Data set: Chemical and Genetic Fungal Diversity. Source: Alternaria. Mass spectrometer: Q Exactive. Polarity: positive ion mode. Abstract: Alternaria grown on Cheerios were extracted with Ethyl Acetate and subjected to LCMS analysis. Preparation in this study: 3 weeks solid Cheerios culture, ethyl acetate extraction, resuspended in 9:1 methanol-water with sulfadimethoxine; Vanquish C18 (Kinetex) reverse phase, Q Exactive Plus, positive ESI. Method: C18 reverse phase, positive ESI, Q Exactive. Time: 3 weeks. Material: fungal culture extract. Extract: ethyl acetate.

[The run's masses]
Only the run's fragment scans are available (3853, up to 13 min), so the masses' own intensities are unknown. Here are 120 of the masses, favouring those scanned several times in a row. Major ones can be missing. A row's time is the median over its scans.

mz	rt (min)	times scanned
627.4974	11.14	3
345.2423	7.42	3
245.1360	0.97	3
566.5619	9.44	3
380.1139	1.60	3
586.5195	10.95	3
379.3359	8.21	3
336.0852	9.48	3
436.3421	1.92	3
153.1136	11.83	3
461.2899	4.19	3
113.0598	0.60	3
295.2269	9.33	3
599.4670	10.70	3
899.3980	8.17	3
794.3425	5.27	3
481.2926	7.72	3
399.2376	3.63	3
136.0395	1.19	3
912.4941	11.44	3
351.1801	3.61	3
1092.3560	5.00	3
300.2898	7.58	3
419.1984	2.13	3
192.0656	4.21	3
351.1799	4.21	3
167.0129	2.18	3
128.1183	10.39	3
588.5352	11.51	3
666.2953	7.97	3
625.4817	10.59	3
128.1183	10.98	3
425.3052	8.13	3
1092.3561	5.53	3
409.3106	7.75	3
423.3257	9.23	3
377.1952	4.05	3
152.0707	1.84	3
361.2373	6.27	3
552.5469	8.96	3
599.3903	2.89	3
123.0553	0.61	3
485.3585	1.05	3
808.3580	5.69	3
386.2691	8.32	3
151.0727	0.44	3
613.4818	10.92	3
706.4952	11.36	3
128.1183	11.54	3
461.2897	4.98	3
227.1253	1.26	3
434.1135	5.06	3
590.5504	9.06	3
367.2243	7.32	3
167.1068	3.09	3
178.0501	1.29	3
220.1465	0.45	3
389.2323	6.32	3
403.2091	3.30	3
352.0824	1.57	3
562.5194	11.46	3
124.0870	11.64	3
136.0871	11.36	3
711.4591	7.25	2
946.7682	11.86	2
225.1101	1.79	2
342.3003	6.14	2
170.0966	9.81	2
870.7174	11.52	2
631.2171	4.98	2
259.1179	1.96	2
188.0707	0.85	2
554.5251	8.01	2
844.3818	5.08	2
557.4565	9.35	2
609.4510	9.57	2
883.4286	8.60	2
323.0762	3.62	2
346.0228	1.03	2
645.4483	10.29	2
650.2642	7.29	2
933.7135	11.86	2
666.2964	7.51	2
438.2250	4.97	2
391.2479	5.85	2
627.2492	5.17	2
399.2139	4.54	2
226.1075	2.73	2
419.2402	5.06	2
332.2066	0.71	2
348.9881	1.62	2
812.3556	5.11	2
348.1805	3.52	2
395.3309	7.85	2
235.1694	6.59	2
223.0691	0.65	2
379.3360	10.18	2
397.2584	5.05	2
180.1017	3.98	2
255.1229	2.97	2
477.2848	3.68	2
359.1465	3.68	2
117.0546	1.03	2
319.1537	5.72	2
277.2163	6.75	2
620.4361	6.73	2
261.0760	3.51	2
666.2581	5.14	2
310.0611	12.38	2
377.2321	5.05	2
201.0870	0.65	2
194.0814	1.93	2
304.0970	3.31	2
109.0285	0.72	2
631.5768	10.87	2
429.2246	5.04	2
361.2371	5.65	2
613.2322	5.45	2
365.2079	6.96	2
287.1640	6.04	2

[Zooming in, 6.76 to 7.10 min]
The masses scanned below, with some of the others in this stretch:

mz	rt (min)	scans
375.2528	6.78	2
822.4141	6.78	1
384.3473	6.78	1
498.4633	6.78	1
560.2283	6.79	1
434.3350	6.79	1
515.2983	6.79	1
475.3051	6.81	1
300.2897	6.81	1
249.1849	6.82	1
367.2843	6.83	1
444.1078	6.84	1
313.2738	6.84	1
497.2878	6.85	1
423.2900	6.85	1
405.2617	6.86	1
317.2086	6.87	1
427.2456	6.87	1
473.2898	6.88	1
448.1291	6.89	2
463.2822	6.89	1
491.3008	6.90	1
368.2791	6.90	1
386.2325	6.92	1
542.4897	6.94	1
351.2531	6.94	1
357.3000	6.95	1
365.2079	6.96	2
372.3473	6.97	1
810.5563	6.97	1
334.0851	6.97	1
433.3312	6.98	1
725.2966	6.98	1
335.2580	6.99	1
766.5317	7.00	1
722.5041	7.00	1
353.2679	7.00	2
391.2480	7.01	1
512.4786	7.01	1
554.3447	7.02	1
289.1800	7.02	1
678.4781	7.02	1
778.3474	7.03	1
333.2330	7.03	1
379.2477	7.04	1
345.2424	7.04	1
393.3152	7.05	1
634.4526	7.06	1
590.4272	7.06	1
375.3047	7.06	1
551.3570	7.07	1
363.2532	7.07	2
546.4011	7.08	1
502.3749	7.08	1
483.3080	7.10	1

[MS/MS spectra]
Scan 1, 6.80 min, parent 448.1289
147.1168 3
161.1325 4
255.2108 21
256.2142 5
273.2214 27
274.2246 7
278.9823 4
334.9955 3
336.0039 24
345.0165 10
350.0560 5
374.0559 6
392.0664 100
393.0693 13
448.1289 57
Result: Likely metal adduct ion.

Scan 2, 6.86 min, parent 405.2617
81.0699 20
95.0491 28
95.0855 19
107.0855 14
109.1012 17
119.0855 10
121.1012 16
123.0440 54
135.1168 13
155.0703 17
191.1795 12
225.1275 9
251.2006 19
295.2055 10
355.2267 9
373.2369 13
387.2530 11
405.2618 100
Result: C24H37O5+; most likely C24H36O5 as [M+H]+. No structure assigned. Likely class: Prenol lipids.
Peak assignments: 405.2618: C24H37O5+ precursor; 387.2530: C24H35O4+ (loss of H2O); 373.2369: C23H33O4+ (loss of CH4O); 355.2267: C23H31O3+; 295.2055: C21H27O+; 251.2006: C16H27O2+ (loss of C8H10O3); 191.1795: C14H23+; 155.0703: C8H11O3+; 135.1168: C10H15+; 123.0440: C7H7O2+; 119.0855: C9H11+; 109.1012: C8H13+; 107.0855: C8H11+; 95.0855: C7H11+; 95.0491: C6H7O+; 81.0699: C6H9+

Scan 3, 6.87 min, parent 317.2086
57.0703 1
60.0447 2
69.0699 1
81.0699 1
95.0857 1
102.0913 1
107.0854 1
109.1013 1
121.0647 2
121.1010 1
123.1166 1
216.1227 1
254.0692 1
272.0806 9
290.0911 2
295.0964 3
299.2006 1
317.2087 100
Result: Tentative composition C18H30NaO3+. This scan alone may not settle the call.

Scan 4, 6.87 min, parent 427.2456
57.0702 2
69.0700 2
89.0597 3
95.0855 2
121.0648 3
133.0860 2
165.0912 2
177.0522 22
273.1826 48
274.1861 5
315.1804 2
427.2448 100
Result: C24H36NaO5+; most likely C24H36O5 as [M+Na]+. No structure assigned.
Peak assignments: 427.2448: C24H36NaO5+ precursor; 273.1826: C16H26NaO2+ (loss of C8H10O3); 177.0522: C8H10NaO3+; 121.0648: C8H9O+; 57.0702: C4H9+

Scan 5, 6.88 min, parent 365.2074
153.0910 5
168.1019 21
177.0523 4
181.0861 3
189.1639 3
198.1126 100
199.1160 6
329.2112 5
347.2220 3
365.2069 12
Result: Tentative composition C22H30NaO3+. This scan alone may not settle the call. Much of the strong signal is not assigned to this ion.

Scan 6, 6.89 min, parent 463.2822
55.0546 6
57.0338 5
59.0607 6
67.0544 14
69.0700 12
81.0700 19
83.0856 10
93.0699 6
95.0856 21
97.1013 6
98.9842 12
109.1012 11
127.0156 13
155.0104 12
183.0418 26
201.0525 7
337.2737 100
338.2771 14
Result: Tentatively CCCCCC=CCC=CCCCCCCCC(=O)OCC(O)COP(=O)(O)OCC or a related isomer (C23H43O7P, [M+H]+).
Peak assignments: 337.2737: C21H37O3+ (loss of C2H7O4P); 201.0525: C5H14O6P+; 183.0418: C5H12O5P+; 155.0104: C3H8O5P+; 127.0156: C2H8O4P+; 109.1012: C8H13+; 98.9842: H4O4P+; 97.1013: C7H13+; 95.0856: C7H11+; 93.0699: C7H9+; 83.0856: C6H11+; 81.0700: C6H9+; 69.0700: C5H9+; 67.0544: C5H7+; 57.0338: C3H5O+; 55.0546: C4H7+

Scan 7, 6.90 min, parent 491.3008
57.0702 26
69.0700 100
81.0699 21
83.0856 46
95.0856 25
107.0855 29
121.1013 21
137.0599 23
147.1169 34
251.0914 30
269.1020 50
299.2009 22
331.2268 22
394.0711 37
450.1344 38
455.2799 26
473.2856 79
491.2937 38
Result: Composition C28H43O7+; not identified further.
Peak assignments: 455.2799: C28H39O5+ (loss of 2 H2O); 331.2268: C21H31O3+ (loss of C7H12O4); 299.2009: C20H27O2+ (loss of C8H16O5); 269.1020: C13H17O6+; 251.0914: C13H15O5+; 147.1169: C11H15+; 137.0599: C8H9O2+; 107.0855: C8H11+; 95.0856: C7H11+; 83.0856: C6H11+; 81.0699: C6H9+; 69.0700: C5H9+; 57.0702: C4H9+

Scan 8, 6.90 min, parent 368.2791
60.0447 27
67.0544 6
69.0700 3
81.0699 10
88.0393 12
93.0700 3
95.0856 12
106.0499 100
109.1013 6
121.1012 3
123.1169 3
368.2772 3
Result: Composition C21H38NO4+; not identified further.
Peak assignments: 368.2772: C21H38NO4+ precursor; 109.1013: C8H13+; 106.0499: C3H8NO3+; 95.0856: C7H11+; 88.0393: C3H6NO2+; 81.0699: C6H9+; 67.0544: C5H7+; 60.0447: C2H6NO+

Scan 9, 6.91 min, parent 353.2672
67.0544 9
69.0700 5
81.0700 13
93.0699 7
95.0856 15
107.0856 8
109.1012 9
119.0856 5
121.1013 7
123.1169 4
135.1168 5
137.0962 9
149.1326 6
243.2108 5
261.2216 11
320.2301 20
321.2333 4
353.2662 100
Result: Fragments with one fitting formula: 149.1326 C11H17+, 137.0962 C9H13O+, 135.1168 C10H15+, 123.1169 C9H15+, 119.0856 C9H11+, 109.1012 C8H13+, 107.0856 C8H11+, 95.0856 C7H11+, 93.0699 C7H9+, 81.0700 C6H9+, 69.0700 C5H9+, 67.0544 C5H7+. No confident formula. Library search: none.

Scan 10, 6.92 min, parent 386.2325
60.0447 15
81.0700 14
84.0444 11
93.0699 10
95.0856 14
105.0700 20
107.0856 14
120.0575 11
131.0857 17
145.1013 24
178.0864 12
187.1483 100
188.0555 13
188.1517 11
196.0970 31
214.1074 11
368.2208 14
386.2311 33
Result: Level 3: related to the [M+H]+ ion of a known compound, CC=CC=CC1C=CC2CC(C)CCC2C1(C)C(=O)c1c(O)[nH]c(C(C)O)c1O, with -CH2 (-14.0157 Da). (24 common, 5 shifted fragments) Ion C23H32NO4+, neutral C23H31NO4. The scaffold is a hypothesis.
Peak assignments: 386.2311: C23H32NO4+ precursor; 196.0970: C10H14NO3+ (loss of C13H18O); 187.1483: C14H19+ (loss of C9H13NO4); 178.0864: C10H12NO2+; 145.1013: C11H13+; 131.0857: C10H11+; 107.0856: C8H11+; 105.0700: C8H9+; 95.0856: C7H11+; 93.0699: C7H9+; 84.0444: C4H6NO+; 81.0700: C6H9+

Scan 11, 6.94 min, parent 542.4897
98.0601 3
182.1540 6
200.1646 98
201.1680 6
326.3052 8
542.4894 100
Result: Tentative composition C31H64N3O4+.
Peak assignments: 542.4894: C31H64N3O4+ precursor; 326.3052: C20H40NO2+; 200.1646: C11H22NO2+; 182.1540: C11H20NO+

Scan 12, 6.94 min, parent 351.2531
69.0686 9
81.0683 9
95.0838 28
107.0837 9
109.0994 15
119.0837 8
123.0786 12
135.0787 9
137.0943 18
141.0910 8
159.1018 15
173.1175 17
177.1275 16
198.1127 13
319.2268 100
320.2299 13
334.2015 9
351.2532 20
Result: Tentative composition C21H35O4+. This ion alone may not settle the call.
Peak assignments: 351.2532: C21H35O4+ precursor; 319.2268: C20H31O3+ (loss of CH4O); 177.1275: C12H17O+ (loss of C9H18O3); 173.1175: C9H17O3+ (loss of C12H18O); 159.1018: C8H15O3+ (loss of C13H20O); 141.0910: C8H13O2+

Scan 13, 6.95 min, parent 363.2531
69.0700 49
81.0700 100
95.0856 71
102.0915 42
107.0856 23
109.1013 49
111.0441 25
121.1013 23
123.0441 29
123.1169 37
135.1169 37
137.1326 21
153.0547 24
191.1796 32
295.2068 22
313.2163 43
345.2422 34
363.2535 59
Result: C22H35O4+; most likely C22H34O4 as [M+H]+. No structure assigned. Likely class: Prenol lipids.
Peak assignments: 363.2535: C22H35O4+ precursor; 345.2422: C22H33O3+ (loss of H2O); 313.2163: C21H29O2+; 295.2068: C21H27O+; 191.1796: C14H23+ (loss of C8H12O4); 153.0547: C8H9O3+; 137.1326: C10H17+; 135.1169: C10H15+; 123.1169: C9H15+; 123.0441: C7H7O2+; 111.0441: C6H7O2+; 109.1013: C8H13+; 107.0856: C8H11+; 95.0856: C7H11+; 81.0700: C6H9+; 69.0700: C5H9+

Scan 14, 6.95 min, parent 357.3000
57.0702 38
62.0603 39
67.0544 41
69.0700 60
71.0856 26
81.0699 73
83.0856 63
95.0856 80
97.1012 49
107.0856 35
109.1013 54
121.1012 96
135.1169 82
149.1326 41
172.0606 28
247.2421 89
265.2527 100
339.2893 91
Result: MG 18:1, C21H40O4, [M+H]+ (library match).
Peak assignments: 339.2893: C21H39O3+ (loss of H2O); 265.2527: C18H33O+ (loss of C3H8O3); 247.2421: C18H31+; 149.1326: C11H17+; 135.1169: C10H15+; 109.1013: C8H13+; 107.0856: C8H11+; 97.1012: C7H13+; 95.0856: C7H11+; 83.0856: C6H11+; 81.0699: C6H9+; 71.0856: C5H11+; 69.0700: C5H9+; 67.0544: C5H7+; 57.0702: C4H9+

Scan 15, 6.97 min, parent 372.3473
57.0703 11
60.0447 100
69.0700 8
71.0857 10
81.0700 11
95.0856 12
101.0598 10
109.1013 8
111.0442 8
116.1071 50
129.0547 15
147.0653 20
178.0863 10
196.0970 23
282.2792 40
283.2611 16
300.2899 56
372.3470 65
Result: C22H46NO3+; most likely C22H45NO3 as [M+H]+. No structure assigned.
Peak assignments: 372.3470: C22H46NO3+ precursor; 300.2899: C18H38NO2+ (loss of C4H8O); 282.2792: C18H36NO+ (loss of C4H10O2); 129.0547: C6H9O3+; 116.1071: C6H14NO+; 111.0442: C6H7O2+; 109.1013: C8H13+; 101.0598: C5H9O2+; 95.0856: C7H11+; 81.0700: C6H9+; 71.0857: C5H11+; 69.0700: C5H9+; 60.0447: C2H6NO+; 57.0703: C4H9+

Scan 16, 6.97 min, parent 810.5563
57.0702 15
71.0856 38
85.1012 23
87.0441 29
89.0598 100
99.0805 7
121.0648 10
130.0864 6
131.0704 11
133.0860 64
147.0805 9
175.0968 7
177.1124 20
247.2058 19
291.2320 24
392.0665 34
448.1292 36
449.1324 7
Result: Tentatively CCCCCCCCCc1ccc(OCCOCCOCCOCCOCCOCCOCCOCCOCCOCCOCCOCCOCCO)cc1 or a related isomer (C41H76O14, [M+NH4]+).
Candidates for C41H76O14 [M+NH4]+, with the chance of each: CCCCCCCCCc1ccc(OCCOCCOCCOCCOCCOCCOCCOCCOCCOCCOCCOCCOCCO)cc1: 23%; CCCCCCC(C)(C)c1ccc(OCCOCCOCCOCCOCCOCCOCCOCCOCCOCCOCCOCCOCCO)cc1: 5%; CCC(C)CCC(CC)c1ccc(OCCOCCOCCOCCOCCOCCOCCOCCOCCOCCOCCOCCOCCO)cc1: 5%; CCCCCC(C)(CC)c1ccc(OCCOCCOCCOCCOCCOCCOCCOCCOCCOCCOCCOCCOCCO)cc1: 3%; none of these: 64%
Peak assignments: 291.2320: C19H31O2+; 247.2058: C17H27O+; 177.1124: C8H17O4+; 175.0968: C8H15O4+; 147.0805: C10H11O+; 133.0860: C6H13O3+; 131.0704: C6H11O3+; 121.0648: C8H9O+; 99.0805: C6H11O+; 89.0598: C4H9O2+; 87.0441: C4H7O2+; 85.1012: C6H13+; 71.0856: C5H11+; 57.0702: C4H9+

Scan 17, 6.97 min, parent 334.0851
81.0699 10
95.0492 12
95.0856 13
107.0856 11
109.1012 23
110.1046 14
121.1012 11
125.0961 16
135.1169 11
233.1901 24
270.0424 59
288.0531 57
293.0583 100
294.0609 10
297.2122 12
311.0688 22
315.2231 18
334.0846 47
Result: Fragments with one fitting formula: 125.0961 C8H13O+, 109.1012 C8H13+, 107.0856 C8H11+, 95.0856 C7H11+, 95.0492 C6H7O+, 81.0699 C6H9+. No confident formula. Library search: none.

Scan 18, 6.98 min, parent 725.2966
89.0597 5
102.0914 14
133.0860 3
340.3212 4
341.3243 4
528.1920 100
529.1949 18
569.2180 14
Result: Fragments with one fitting formula: 102.0914 C5H12NO+, 89.0597 C4H9O2+. No confident formula. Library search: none.

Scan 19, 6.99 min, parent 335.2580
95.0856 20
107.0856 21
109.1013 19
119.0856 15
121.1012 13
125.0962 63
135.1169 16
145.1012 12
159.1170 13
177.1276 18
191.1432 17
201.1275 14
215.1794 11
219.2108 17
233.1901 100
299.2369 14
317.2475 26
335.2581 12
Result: Composition C21H35O3+; not identified further.
Peak assignments: 335.2581: C21H35O3+ precursor; 317.2475: C21H33O2+ (loss of H2O); 299.2369: C21H31O+ (loss of 2 H2O); 233.1901: C16H25O+ (loss of C5H10O2); 219.2108: C16H27+ (loss of C5H8O3); 215.1794: C16H23+ (loss of C5H12O3); 191.1432: C13H19O+ (loss of C8H16O2); 177.1276: C12H17O+ (loss of C9H18O2); 159.1170: C12H15+ (loss of C9H20O3); 145.1012: C11H13+ (loss of C10H22O3); 135.1169: C10H15+; 125.0962: C8H13O+; 119.0856: C9H11+; 109.1013: C8H13+; 107.0856: C8H11+; 95.0856: C7H11+

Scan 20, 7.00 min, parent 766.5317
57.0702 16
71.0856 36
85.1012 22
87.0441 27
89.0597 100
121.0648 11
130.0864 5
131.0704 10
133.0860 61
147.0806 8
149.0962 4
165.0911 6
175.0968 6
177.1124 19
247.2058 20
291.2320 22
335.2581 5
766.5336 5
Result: Tentatively CCCCCCCCCc1ccc(OCCOCCOCCOCCOCCOCCOCCOCCOCCOCCOCCOCCO)cc1 or a related isomer (C39H72O13, [M+NH4]+).
Candidates for C39H72O13 [M+NH4]+, with the chance of each: CCCCCCCCCc1ccc(OCCOCCOCCOCCOCCOCCOCCOCCOCCOCCOCCOCCO)cc1: 33%; CCCCCCC(C)(C)c1ccc(OCCOCCOCCOCCOCCOCCOCCOCCOCCOCCOCCOCCO)cc1: 4%; none of these: 63%
Peak assignments: 766.5336: C39H76NO13+ precursor; 335.2581: C21H35O3+; 291.2320: C19H31O2+; 247.2058: C17H27O+; 177.1124: C8H17O4+; 175.0968: C8H15O4+; 165.0911: C10H13O2+; 149.0962: C10H13O+; 147.0806: C10H11O+; 133.0860: C6H13O3+; 131.0704: C6H11O3+; 121.0648: C8H9O+; 89.0597: C4H9O2+; 87.0441: C4H7O2+; 85.1012: C6H13+; 71.0856: C5H11+; 57.0702: C4H9+

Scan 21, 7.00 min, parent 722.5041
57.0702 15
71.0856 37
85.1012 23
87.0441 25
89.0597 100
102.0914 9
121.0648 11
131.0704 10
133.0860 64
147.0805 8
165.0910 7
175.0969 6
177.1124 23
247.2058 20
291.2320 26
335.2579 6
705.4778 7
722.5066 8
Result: Tentatively CCCCCCCCCc1ccc(OCCOCCOCCOCCOCCOCCOCCOCCOCCOCCOCCO)cc1 or a related isomer (C37H68O12, [M+NH4]+). Likely class: Phenol ethers.
Candidates for C37H68O12 [M+NH4]+, with the chance of each: CCCCCCCCCc1ccc(OCCOCCOCCOCCOCCOCCOCCOCCOCCOCCOCCO)cc1: 37%; CCCCCCC(C)(C)c1ccc(OCCOCCOCCOCCOCCOCCOCCOCCOCCOCCOCCO)cc1: 11%; CCC(C)CCC(CC)c1ccc(OCCOCCOCCOCCOCCOCCOCCOCCOCCOCCOCCO)cc1: 6%; none of these: 46%
Peak assignments: 722.5066: C37H72NO12+ precursor; 705.4778: C37H69O12+ (loss of NH3); 335.2579: C21H35O3+; 291.2320: C19H31O2+; 247.2058: C17H27O+; 177.1124: C8H17O4+; 175.0969: C8H15O4+; 165.0910: C10H13O2+; 147.0805: C10H11O+; 133.0860: C6H13O3+; 131.0704: C6H11O3+; 121.0648: C8H9O+; 89.0597: C4H9O2+; 87.0441: C4H7O2+; 85.1012: C6H13+; 71.0856: C5H11+; 57.0702: C4H9+

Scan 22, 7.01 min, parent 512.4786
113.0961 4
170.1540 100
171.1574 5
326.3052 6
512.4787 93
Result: Tentative composition C30H62N3O3+.
Peak assignments: 512.4787: C30H62N3O3+ precursor; 326.3052: C20H40NO2+ (loss of C10H22N2O); 170.1540: C10H20NO+; 113.0961: C7H13O+

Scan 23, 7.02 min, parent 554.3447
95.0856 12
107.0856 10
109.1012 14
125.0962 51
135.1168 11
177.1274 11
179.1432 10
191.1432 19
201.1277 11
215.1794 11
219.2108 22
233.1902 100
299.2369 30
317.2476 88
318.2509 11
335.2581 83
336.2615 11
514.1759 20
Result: Fragments with one fitting formula: 135.1168 C10H15+, 125.0962 C8H13O+, 109.1012 C8H13+, 107.0856 C8H11+, 95.0856 C7H11+. No confident formula. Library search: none.

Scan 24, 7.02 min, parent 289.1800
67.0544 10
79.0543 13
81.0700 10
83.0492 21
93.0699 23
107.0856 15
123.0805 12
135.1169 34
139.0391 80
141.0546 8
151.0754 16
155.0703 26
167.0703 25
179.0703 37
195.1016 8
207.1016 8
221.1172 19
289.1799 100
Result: Composition C18H25O3+; not identified further.
Peak assignments: 289.1799: C18H25O3+ precursor; 221.1172: C13H17O3+ (loss of C5H8); 207.1016: C12H15O3+ (loss of C6H10); 195.1016: C11H15O3+ (loss of C7H10); 179.0703: C10H11O3+ (loss of C8H14); 167.0703: C9H11O3+ (loss of C9H14); 155.0703: C8H11O3+ (loss of C10H14); 151.0754: C9H11O2+ (loss of C9H14O); 141.0546: C7H9O3+ (loss of C11H16); 139.0391: C7H7O3+ (loss of C11H18); 135.1169: C10H15+ (loss of C8H10O3); 123.0805: C8H11O+ (loss of C10H14O2); 107.0856: C8H11+ (loss of C10H14O3); 93.0699: C7H9+ (loss of C11H16O3); 83.0492: C5H7O+; 81.0700: C6H9+; 79.0543: C6H7+; 67.0544: C5H7+

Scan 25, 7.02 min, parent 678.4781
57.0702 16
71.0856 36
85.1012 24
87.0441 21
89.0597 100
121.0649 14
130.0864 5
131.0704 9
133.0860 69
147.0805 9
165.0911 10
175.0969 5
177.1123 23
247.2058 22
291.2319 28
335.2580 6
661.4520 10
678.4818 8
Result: Composition C35H68NO11+; not identified further.
Peak assignments: 678.4818: C35H68NO11+ precursor; 661.4520: C35H65O11+ (loss of NH3); 335.2580: C21H35O3+; 291.2319: C19H31O2+; 247.2058: C17H27O+; 177.1123: C8H17O4+; 175.0969: C8H15O4+; 165.0911: C10H13O2+; 147.0805: C10H11O+; 133.0860: C6H13O3+; 131.0704: C6H11O3+; 121.0649: C8H9O+; 89.0597: C4H9O2+; 87.0441: C4H7O2+; 85.1012: C6H13+; 71.0856: C5H11+; 57.0702: C4H9+

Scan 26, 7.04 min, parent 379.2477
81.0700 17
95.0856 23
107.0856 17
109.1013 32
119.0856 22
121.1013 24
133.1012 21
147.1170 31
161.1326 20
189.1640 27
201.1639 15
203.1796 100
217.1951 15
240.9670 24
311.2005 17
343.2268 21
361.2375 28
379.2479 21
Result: C22H35O5+; most likely C22H34O5 as [M+H]+. No structure assigned. Likely class: Prenol lipids.
Peak assignments: 379.2479: C22H35O5+ precursor; 361.2375: C22H33O4+ (loss of H2O); 343.2268: C22H31O3+ (loss of 2 H2O); 311.2005: C21H27O2+; 217.1951: C16H25+ (loss of C6H10O5); 203.1796: C15H23+ (loss of C7H12O5); 201.1639: C15H21+ (loss of C7H14O5); 189.1640: C14H21+ (loss of C8H14O5); 161.1326: C12H17+; 147.1170: C11H15+; 133.1012: C10H13+; 119.0856: C9H11+; 109.1013: C8H13+; 107.0856: C8H11+; 95.0856: C7H11+; 81.0700: C6H9+

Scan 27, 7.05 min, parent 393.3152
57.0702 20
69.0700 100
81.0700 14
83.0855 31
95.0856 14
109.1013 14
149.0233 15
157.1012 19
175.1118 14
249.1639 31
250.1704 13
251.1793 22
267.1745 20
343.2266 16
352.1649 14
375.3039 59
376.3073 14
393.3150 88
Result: Composition C28H41O+; not identified further.
Peak assignments: 393.3150: C28H41O+ precursor; 375.3039: C28H39+ (loss of H2O); 267.1745: C19H23O+ (loss of C9H18); 251.1793: C19H23+ (loss of C9H18O); 249.1639: C19H21+ (loss of C9H20O); 175.1118: C12H15O+; 157.1012: C12H13+; 109.1013: C8H13+; 95.0856: C7H11+; 83.0855: C6H11+; 81.0700: C6H9+; 69.0700: C5H9+; 57.0702: C4H9+

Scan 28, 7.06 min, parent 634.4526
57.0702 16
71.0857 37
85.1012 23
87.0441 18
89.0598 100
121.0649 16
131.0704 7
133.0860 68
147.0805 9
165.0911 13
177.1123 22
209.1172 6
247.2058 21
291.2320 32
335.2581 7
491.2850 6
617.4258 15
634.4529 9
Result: Nonoxynol-9, C33H60O10, [M+NH4]+, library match (level 2). SMILES CCCCCCCCCc1ccc(OCCOCCOCCOCCOCCOCCOCCOCCOCCO)cc1.
Peak assignments: 634.4529: C33H64NO10+ precursor; 617.4258: C33H61O10+ (loss of NH3); 491.2850: C24H43O10+ (*c1ccc(OCCOCCOCCOCCOCCOCCOCCOCCOCCO)cc1); 335.2581: C21H35O3+ (*CCOCCOCCOc1ccc(CCCCCCCCC)cc1); 291.2320: C19H31O2+ (*CCOCCOc1ccc(CCCCCCCCC)cc1); 247.2058: C17H27O+ (*CCOc1ccc(CCCCCCCCC)cc1); 209.1172: C12H17O3+; 177.1123: C8H17O4+ (*CCOCCOCCOCCO); 165.0911: C10H13O2+; 147.0805: C10H11O+; 133.0860: C6H13O3+ (*CCOCCOCCO); 131.0704: C6H11O3+; 121.0649: C8H9O+; 89.0598: C4H9O2+ (*CCOCCO); 87.0441: C4H7O2+; 85.1012: C6H13+ (*CCCCCC); 71.0857: C5H11+ (*CCCCC); 57.0702: C4H9+ (*CCCC)

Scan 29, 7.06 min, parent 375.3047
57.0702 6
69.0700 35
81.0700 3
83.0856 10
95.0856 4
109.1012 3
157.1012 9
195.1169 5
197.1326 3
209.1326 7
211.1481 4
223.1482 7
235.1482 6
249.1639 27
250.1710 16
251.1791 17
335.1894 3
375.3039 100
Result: Composition C28H39+; not identified further.
Peak assignments: 375.3039: C28H39+ precursor; 251.1791: C19H23+ (loss of C9H16); 250.1710: C19H22+•; 249.1639: C19H21+ (loss of C9H18); 235.1482: C18H19+ (loss of C10H20); 223.1482: C17H19+ (loss of C11H20); 211.1481: C16H19+ (loss of C12H20); 209.1326: C16H17+ (loss of C12H22); 197.1326: C15H17+ (loss of C13H22); 195.1169: C15H15+ (loss of C13H24); 157.1012: C12H13+; 109.1012: C8H13+; 95.0856: C7H11+; 83.0856: C6H11+; 81.0700: C6H9+; 69.0700: C5H9+; 57.0702: C4H9+

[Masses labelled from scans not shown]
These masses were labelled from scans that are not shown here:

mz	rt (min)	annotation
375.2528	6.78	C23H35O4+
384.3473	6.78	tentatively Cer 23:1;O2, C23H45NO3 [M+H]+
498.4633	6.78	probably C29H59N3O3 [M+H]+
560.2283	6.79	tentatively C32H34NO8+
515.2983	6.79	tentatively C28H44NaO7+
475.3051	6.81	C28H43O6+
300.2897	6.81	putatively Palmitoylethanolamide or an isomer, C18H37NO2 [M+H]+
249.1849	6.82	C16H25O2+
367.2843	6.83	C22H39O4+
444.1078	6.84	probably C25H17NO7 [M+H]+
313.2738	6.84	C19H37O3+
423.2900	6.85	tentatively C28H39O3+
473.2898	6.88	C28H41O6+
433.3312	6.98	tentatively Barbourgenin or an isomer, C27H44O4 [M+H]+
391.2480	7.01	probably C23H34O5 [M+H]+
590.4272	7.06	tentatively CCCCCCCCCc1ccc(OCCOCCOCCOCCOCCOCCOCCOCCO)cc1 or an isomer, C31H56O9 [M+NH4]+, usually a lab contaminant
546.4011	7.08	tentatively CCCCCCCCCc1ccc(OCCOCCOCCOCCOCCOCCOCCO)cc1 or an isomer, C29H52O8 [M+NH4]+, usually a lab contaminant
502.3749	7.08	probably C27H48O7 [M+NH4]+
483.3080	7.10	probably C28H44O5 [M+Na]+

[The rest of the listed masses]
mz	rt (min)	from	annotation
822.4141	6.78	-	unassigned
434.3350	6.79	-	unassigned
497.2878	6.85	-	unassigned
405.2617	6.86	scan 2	probably C24H36O5 [M+H]+
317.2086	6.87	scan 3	tentatively C18H30NaO3+
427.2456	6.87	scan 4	probably C24H36O5 [M+Na]+
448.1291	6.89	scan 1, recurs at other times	probably a metal adduct ion (perhaps background, or a peak's tail)
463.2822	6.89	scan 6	tentatively CCCCCC=CCC=CCCCCCCCC(=O)OCC(O)COP(=O)(O)OCC or an isomer, C23H43O7P [M+H]+
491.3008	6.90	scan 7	C28H43O7+
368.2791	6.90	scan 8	C21H38NO4+
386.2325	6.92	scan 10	probably C23H31NO4 [M+H]+
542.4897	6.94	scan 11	tentatively C31H64N3O4+
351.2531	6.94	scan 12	tentatively C21H35O4+
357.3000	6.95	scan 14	putatively MG 18:1, C21H40O4 [M+H]+
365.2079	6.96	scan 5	tentatively C22H30NaO3+ (the spectrum may be mixed)
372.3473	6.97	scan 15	probably C22H45NO3 [M+H]+
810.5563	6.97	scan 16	tentatively CCCCCCCCCc1ccc(OCCOCCOCCOCCOCCOCCOCCOCCOCCOCCOCCOCCOCCO)cc1 or an isomer, C41H76O14 [M+NH4]+, usually a lab contaminant
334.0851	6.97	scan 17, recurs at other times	unassigned (perhaps background, or a peak's tail)
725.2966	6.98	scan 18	unassigned
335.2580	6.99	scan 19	C21H35O3+
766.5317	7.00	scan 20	tentatively CCCCCCCCCc1ccc(OCCOCCOCCOCCOCCOCCOCCOCCOCCOCCOCCOCCO)cc1 or an isomer, C39H72O13 [M+NH4]+, usually a lab contaminant
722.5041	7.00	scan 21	tentatively CCCCCCCCCc1ccc(OCCOCCOCCOCCOCCOCCOCCOCCOCCOCCOCCO)cc1 or an isomer, C37H68O12 [M+NH4]+, usually a lab contaminant
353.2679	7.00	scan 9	unassigned
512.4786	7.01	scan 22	tentatively C30H62N3O3+
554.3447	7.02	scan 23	unassigned
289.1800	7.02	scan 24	C18H25O3+
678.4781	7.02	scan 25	C35H68NO11+
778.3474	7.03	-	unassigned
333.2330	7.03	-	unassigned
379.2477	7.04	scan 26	probably C22H34O5 [M+H]+
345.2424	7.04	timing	probably [M+H-H2O]+ of the molecule that gives 363.2532 (C22H34O4)
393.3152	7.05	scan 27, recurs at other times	C28H41O+ (perhaps background, or a peak's tail)
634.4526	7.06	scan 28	putatively Nonoxynol-9, C33H60O10 [M+NH4]+, usually a lab contaminant
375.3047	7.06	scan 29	C28H39+
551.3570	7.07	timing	probably [M+Na]+ of the molecule that gives 546.4011 (tentatively CCCCCCCCCc1ccc(OCCOCCOCCOCCOCCOCCOCCO)cc1 or an isomer), usually a lab contaminant
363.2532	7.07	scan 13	probably C22H34O4 [M+H]+

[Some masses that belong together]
- At 7.07 min, 2 masses probably come from one molecule, C22H34O4: 363.2532 [M+H]+ and 345.2424 [M+H-H2O]+.
- At 7.08 min, 2 masses probably come from one molecule, tentatively CCCCCCCCCc1ccc(OCCOCCOCCOCCOCCOCCOCCO)cc1 or an isomer (C29H52O8), usually a lab contaminant: 546.4011 [M+NH4]+ and 551.3570 [M+Na]+.